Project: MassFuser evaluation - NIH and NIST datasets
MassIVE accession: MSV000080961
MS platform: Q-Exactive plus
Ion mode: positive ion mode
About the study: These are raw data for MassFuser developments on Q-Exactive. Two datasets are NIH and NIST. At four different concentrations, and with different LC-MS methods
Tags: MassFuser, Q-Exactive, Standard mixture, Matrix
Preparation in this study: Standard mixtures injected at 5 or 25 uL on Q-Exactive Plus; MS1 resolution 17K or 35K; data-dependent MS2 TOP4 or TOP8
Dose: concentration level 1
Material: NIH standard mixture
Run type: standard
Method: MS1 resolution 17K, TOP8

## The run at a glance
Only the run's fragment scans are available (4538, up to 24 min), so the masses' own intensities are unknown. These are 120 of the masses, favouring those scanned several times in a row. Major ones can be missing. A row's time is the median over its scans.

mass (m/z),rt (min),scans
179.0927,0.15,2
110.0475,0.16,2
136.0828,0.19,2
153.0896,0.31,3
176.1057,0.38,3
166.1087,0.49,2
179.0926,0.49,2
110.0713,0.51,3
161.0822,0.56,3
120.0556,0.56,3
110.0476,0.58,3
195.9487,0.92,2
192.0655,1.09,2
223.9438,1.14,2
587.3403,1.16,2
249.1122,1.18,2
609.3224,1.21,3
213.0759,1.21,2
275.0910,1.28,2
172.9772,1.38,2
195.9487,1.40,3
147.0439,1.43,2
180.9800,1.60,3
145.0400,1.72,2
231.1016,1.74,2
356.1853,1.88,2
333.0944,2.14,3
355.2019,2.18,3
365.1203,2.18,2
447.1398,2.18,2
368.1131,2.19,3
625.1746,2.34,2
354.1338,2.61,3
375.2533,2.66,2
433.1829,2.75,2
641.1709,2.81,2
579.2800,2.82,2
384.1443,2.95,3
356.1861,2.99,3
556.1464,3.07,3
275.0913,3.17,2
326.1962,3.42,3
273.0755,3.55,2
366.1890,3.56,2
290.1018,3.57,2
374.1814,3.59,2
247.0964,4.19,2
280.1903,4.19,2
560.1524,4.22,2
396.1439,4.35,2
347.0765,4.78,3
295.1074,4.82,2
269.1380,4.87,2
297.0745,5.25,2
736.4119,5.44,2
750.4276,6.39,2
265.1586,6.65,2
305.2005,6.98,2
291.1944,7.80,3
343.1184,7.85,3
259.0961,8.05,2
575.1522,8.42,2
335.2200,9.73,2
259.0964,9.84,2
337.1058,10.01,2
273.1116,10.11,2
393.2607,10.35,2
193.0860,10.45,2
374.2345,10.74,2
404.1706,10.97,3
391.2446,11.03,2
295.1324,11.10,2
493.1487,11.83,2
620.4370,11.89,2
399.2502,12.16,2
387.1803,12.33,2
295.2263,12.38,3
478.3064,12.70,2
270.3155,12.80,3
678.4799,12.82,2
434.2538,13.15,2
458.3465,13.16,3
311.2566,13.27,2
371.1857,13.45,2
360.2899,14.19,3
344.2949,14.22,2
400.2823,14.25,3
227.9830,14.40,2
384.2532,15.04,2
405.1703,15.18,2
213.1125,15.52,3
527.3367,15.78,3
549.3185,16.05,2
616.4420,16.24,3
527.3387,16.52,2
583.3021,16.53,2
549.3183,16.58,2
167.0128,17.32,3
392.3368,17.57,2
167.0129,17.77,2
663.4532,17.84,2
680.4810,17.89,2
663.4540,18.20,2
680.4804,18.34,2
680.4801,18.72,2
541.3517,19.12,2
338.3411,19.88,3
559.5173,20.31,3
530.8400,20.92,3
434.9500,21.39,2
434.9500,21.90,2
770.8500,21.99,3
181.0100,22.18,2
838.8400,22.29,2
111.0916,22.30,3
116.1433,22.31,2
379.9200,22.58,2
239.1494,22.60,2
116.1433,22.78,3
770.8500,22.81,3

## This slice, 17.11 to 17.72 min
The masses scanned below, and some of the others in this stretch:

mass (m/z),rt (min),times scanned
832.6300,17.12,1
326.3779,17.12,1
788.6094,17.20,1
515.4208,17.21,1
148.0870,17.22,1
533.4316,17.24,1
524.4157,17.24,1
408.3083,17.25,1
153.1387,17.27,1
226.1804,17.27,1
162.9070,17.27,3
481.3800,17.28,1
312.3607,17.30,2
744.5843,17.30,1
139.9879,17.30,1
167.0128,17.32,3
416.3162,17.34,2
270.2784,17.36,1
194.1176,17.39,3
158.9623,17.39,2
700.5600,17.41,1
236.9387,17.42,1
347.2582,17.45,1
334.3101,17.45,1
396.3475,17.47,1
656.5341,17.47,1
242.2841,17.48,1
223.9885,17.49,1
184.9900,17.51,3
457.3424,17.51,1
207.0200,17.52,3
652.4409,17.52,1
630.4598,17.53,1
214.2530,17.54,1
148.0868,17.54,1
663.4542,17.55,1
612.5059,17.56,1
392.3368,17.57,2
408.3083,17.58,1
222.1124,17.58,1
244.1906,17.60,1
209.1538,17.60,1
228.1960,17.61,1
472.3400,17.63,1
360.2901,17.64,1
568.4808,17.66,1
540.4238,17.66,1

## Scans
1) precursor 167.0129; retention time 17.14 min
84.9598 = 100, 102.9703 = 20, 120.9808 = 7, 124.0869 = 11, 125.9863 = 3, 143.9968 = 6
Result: Likely calcium adduct ion: CaC5H7N2O2+.

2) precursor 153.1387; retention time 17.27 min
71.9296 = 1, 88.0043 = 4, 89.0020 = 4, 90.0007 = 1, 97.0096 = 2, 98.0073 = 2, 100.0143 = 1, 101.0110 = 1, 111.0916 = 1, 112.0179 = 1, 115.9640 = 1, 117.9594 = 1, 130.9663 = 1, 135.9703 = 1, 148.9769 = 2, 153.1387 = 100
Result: Best ion formula, uncertain: C9H17N2+. This ion alone may not settle the call.

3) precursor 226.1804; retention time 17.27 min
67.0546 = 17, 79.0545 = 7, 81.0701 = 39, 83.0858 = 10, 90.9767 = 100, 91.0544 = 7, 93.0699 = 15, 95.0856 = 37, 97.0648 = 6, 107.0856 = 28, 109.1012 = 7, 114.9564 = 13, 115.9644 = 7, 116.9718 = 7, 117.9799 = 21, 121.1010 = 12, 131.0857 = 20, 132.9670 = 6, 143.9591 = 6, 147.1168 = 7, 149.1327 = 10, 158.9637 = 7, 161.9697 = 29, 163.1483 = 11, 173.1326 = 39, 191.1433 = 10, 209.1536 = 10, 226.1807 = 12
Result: The ion is C13H24NO2+. This ion alone may not settle the call.
Fragment ions: 67.0546: C5H7+; 79.0545: C6H7+; 81.0701: C6H9+; 83.0858: C6H11+; 91.0544: C7H7+; 93.0699: C7H9+; 95.0856: C7H11+; 97.0648: C6H9O+; 107.0856: C8H11+; 109.1012: C8H13+; 121.1010: C9H13+; 131.0857: C10H11+; 147.1168: C11H15+; 149.1327: C11H17+; 163.1483: C12H19+; 173.1326: C13H17+; 191.1433: C13H19O+; 209.1536: C13H21O2+; 226.1807: precursor

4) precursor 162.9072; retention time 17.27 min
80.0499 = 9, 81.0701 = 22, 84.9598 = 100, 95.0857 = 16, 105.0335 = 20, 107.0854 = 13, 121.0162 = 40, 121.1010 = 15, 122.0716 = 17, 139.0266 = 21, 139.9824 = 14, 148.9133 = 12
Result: Unknown.

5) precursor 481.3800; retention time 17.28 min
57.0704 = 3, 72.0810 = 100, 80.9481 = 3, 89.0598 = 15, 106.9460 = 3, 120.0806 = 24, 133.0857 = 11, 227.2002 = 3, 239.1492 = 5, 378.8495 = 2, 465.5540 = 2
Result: By mass alone: 120.0806 C8H10N+, 89.0598 C4H9O2+, 72.0810 C4H10N+. Often a marker: 120.0806 (phenylalanine immonium), 89.0598 (polyethylene glycol unit); isomers are possible.

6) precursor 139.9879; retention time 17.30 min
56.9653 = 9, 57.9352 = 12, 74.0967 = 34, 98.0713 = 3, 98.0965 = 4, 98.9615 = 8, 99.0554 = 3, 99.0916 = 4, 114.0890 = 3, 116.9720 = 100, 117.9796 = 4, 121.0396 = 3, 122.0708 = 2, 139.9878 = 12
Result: Likely nickel adduct ion: NiC4H6N2+.

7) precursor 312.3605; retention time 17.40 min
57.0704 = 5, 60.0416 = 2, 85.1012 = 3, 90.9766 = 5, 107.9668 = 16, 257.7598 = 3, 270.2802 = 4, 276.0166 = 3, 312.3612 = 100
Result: By mass alone: 85.1012 C6H13+, 57.0704 C4H9+.

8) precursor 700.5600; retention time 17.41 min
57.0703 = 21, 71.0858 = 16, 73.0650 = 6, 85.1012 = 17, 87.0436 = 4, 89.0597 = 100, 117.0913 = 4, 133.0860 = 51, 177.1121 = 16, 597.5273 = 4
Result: [M+NH4]+ of C36H74O11; a weak lead is CCCCCCCCCCCCCCCCOCCOCCOCCOCCOCCOCCOCCOCCOCCOCCO or something close to it.
Fragment ions: 57.0703: C4H9+; 71.0858: C5H11+; 73.0650: C4H9O+; 85.1012: C6H13+; 89.0597: C4H9O2+; 117.0913: C6H13O2+; 133.0860: C6H13O3+; 177.1121: C8H17O4+

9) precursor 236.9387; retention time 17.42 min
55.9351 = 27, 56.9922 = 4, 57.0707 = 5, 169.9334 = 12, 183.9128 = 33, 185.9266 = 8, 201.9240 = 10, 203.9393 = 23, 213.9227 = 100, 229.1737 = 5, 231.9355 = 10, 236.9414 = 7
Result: Reads as inorganic or metal-containing ion.

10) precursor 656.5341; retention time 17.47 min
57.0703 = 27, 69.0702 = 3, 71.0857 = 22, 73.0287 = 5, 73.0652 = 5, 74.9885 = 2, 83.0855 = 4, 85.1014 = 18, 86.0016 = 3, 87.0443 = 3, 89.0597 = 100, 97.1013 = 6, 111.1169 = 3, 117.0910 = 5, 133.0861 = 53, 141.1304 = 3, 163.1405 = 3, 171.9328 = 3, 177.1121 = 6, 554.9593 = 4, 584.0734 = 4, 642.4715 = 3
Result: Likely CCCCCCCCCCCCCCCCOCCOCCOCCOCCOCCOCCOCCOCCOCCO or a close isomer (C34H70O10, [M+NH4]+).
Fragment ions: 57.0703: C4H9+; 71.0857: C5H11+; 73.0287: C3H5O2+; 73.0652: C4H9O+; 83.0855: C6H11+; 85.1014: C6H13+; 97.1013: C7H13+; 117.0910: C6H13O2+

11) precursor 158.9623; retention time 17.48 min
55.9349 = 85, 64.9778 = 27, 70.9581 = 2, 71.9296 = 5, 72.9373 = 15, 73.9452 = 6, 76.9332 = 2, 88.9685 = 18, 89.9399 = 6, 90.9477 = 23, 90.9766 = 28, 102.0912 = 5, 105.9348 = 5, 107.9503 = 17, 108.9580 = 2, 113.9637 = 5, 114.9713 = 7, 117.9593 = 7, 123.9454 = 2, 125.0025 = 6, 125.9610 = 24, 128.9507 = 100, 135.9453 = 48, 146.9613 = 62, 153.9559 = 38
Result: Reads as salt cluster ion.

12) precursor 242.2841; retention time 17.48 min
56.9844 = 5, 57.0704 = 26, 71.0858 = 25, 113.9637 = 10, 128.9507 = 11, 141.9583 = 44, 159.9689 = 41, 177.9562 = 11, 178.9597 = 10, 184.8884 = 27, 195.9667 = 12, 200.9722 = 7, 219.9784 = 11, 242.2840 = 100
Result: The ion is C16H36N+. Some main peaks are unassigned, so the spectrum may be mixed.

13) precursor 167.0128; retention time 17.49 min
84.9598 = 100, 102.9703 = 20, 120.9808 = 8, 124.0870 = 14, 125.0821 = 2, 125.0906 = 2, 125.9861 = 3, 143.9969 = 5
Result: Likely calcium adduct ion: CaC5H7N2O2+.

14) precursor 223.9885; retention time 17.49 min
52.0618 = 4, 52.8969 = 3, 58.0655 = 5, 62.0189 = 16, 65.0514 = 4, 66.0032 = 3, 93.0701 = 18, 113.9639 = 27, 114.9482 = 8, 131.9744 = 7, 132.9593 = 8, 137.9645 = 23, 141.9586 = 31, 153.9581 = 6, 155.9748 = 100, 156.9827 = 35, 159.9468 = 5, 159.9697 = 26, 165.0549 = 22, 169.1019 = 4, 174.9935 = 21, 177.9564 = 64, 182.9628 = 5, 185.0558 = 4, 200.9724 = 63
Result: Reads as inorganic or metal-containing ion.

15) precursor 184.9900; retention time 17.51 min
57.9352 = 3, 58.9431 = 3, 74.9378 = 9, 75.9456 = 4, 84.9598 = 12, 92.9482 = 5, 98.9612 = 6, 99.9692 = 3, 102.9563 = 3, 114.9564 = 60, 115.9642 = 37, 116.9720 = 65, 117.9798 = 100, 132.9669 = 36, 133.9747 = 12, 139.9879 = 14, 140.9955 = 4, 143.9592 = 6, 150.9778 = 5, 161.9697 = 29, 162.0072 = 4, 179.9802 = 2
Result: Reads as inorganic or metal-containing ion.

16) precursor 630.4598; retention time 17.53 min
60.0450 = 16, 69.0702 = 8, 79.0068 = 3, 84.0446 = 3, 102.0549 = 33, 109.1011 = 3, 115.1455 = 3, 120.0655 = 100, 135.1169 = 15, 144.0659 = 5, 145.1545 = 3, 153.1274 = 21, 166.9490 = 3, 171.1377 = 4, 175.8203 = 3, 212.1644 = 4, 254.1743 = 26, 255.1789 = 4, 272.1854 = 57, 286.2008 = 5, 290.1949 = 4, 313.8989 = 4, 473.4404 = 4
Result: Formula candidates: C34H64NO9+ 0.12. By mass alone: 153.1274 C10H17O+, 135.1169 C10H15+, 120.0655 C4H10NO3+, 102.0549 C4H8NO2+, 69.0702 C5H9+, 60.0450 C2H6NO+.

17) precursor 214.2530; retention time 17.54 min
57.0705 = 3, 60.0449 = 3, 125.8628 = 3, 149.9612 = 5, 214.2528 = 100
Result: The ion is C14H32N+.

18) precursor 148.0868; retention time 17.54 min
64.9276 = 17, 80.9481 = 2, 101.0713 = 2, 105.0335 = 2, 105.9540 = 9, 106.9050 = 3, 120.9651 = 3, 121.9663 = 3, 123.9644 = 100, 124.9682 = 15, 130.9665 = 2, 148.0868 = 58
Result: Best ion formula, uncertain: C8H10N3+. This spectrum alone may not be enough to confirm it. Some main peaks are unassigned, so the spectrum may be mixed.

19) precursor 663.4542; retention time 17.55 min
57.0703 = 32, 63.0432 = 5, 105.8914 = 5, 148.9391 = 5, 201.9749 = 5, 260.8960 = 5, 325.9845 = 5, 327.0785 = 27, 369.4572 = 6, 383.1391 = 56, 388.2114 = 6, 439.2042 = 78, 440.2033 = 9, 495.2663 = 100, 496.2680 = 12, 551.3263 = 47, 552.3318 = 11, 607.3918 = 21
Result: Likely Tris(2,4-di-tert-butylphenyl)phosphate, CC(C)(C)c1ccc(OP(=O)(Oc2ccc(C(C)(C)C)cc2C(C)(C)C)Oc2ccc(C(C)(C)C)cc2C(C)(C)C)c(C(C)(C)C)c1 (C42H63O4P, [M+H]+).
Fragment ions: 57.0703: C4H9+; 327.0785: C18H16O4P+; 383.1391: C22H24O4P+; 439.2042: C26H32O4P+; 495.2663: C30H40O4P+; 551.3263: C34H48O4P+; 607.3918: C38H56O4P+
Possible structures for C42H63O4P [M+H]+ (probability): 0.80 Tris(2,4-di-tert-butylphenyl)phosphate, CC(C)(C)c1ccc(OP(=O)(Oc2ccc(C(C)(C)C)cc2C(C)(C)C)Oc2ccc(C(C)(C)C)cc2C(C)(C)C)c(C(C)(C)C)c1; 0.20 other

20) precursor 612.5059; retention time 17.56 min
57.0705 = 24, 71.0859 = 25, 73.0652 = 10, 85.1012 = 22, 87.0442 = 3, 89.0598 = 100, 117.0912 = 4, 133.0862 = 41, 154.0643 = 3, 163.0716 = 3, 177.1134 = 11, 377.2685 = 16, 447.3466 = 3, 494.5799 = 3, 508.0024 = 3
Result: [M+NH4]+ of C32H66O9; a weak lead is CCCCCCCCCCCCCCCCOCCOCCOCCOCCOCCOCCOCCOCCO or something close to it.
Fragment ions: 57.0705: C4H9+; 71.0859: C5H11+; 73.0652: C4H9O+; 85.1012: C6H13+; 117.0912: C6H13O2+

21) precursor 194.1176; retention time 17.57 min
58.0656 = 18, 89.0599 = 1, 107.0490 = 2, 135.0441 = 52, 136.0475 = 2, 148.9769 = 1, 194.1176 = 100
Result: Tentatively (4-carboxyphenyl)methyl-trimethylazanium, C[N+](C)(C)Cc1ccc(C(=O)O)cc1 (C11H16NO2, [M]+).
Fragment ions: 58.0656: C3H8N+; 107.0490: C7H7O+; 135.0441: C8H7O2+; 194.1176: precursor
Possible structures for C11H16NO2 [M]+ (probability): 0.58 (4-carboxyphenyl)methyl-trimethylazanium, C[N+](C)(C)Cc1ccc(C(=O)O)cc1; 0.06 (3-carboxyphenyl)methyl-trimethylazanium, C[N+](C)(C)Cc1cccc(C(=O)O)c1; 0.36 other

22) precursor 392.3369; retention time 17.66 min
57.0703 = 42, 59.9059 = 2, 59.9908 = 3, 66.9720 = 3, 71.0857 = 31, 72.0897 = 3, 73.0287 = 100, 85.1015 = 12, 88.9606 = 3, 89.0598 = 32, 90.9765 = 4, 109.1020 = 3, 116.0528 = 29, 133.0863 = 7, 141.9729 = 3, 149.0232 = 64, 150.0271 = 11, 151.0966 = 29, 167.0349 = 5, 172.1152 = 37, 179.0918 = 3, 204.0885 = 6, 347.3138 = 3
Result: Likely formula C21H42O5 ([M+NH4]+, ion C21H46NO5+).
Fragment ions: 57.0703: C4H9+; 71.0857: C5H11+; 73.0287: C3H5O2+; 85.1015: C6H13+; 151.0966: C6H15O4+
Possible structures for C21H42O5 [M+NH4]+ (probability): 0.17 CCCCCCCCCCCCCCOCCOCCOCCOC=O (in silico); 0.83 other

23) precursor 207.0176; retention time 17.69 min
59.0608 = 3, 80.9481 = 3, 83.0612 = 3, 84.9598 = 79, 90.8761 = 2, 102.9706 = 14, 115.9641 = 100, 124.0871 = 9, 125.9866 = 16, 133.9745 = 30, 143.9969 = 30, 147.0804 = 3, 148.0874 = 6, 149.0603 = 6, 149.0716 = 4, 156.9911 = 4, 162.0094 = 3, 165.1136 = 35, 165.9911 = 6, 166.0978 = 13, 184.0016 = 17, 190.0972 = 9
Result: Reads as inorganic or metal-containing ion. This scan alone may not settle the call.

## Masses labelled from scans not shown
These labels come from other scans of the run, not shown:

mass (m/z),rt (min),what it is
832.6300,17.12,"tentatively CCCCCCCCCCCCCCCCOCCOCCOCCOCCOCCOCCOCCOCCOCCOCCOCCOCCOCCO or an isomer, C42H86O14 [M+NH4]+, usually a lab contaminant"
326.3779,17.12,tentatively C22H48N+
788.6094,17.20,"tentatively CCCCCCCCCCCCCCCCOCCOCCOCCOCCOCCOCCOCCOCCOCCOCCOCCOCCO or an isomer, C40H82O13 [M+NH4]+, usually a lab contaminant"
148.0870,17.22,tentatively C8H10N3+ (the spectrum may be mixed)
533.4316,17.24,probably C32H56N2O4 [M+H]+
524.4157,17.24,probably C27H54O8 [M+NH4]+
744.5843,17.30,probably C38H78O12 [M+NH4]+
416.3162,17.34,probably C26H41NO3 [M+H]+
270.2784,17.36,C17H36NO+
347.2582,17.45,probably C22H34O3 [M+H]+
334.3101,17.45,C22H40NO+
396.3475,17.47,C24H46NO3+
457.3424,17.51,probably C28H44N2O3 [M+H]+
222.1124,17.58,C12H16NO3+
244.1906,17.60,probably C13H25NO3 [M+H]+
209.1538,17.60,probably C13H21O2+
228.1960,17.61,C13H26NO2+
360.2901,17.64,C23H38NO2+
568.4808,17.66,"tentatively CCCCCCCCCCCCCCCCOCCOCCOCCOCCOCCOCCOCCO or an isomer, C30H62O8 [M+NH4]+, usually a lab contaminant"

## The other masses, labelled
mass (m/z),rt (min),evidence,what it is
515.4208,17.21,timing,probably [M+H-H2O]+ of the molecule that gives 533.4316 (C32H56N2O4)
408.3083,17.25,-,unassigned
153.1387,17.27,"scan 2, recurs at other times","tentatively C9H17N2+ (perhaps background, or a peak's tail)"
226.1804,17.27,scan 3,probably C13H24NO2+
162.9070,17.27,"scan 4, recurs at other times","unassigned (perhaps background, or a peak's tail)"
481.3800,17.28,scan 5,unassigned
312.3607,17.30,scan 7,unassigned
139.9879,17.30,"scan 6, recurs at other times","probably a nickel adduct ion (perhaps background, or a peak's tail)"
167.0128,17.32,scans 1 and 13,probably a calcium adduct ion
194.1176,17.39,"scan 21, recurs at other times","tentatively (4-carboxyphenyl)methyl-trimethylazanium, C11H16NO2 [M]+, usually a lab contaminant (perhaps background, or a peak's tail)"
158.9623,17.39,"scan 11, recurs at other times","probably a salt cluster ion (perhaps background, or a peak's tail)"
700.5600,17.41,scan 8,"tentatively CCCCCCCCCCCCCCCCOCCOCCOCCOCCOCCOCCOCCOCCOCCOCCO or an isomer, C36H74O11 [M+NH4]+, usually a lab contaminant"
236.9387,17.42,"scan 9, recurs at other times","probably an inorganic or metal-containing ion (perhaps background, or a peak's tail)"
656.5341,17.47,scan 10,"likely CCCCCCCCCCCCCCCCOCCOCCOCCOCCOCCOCCOCCOCCOCCO or an isomer, C34H70O10 [M+NH4]+, usually a lab contaminant"
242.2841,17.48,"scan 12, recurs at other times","probably C16H36N+ (the spectrum may be mixed) (perhaps background, or a peak's tail)"
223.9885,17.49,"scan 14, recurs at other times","probably an inorganic or metal-containing ion (perhaps background, or a peak's tail)"
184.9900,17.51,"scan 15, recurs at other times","probably an inorganic or metal-containing ion (perhaps background, or a peak's tail)"
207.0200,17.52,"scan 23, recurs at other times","probably an inorganic or metal-containing ion (perhaps background, or a peak's tail)"
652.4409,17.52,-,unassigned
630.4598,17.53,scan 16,unassigned
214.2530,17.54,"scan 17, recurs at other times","probably C14H32N+ (perhaps background, or a peak's tail)"
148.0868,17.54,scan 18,tentatively C8H10N3+ (the spectrum may be mixed)
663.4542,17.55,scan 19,"likely Tris(2,4-di-tert-butylphenyl)phosphate, C42H63O4P [M+H]+, usually a lab contaminant"
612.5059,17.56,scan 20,"tentatively CCCCCCCCCCCCCCCCOCCOCCOCCOCCOCCOCCOCCOCCO or an isomer, C32H66O9 [M+NH4]+, usually a lab contaminant"
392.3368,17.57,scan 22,probably C21H42O5 [M+NH4]+
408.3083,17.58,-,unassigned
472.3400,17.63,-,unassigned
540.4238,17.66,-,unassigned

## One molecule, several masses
- At 17.24 min, 2 masses probably come from one molecule, C32H56N2O4: 533.4316 [M+H]+ and 515.4208 [M+H-H2O]+.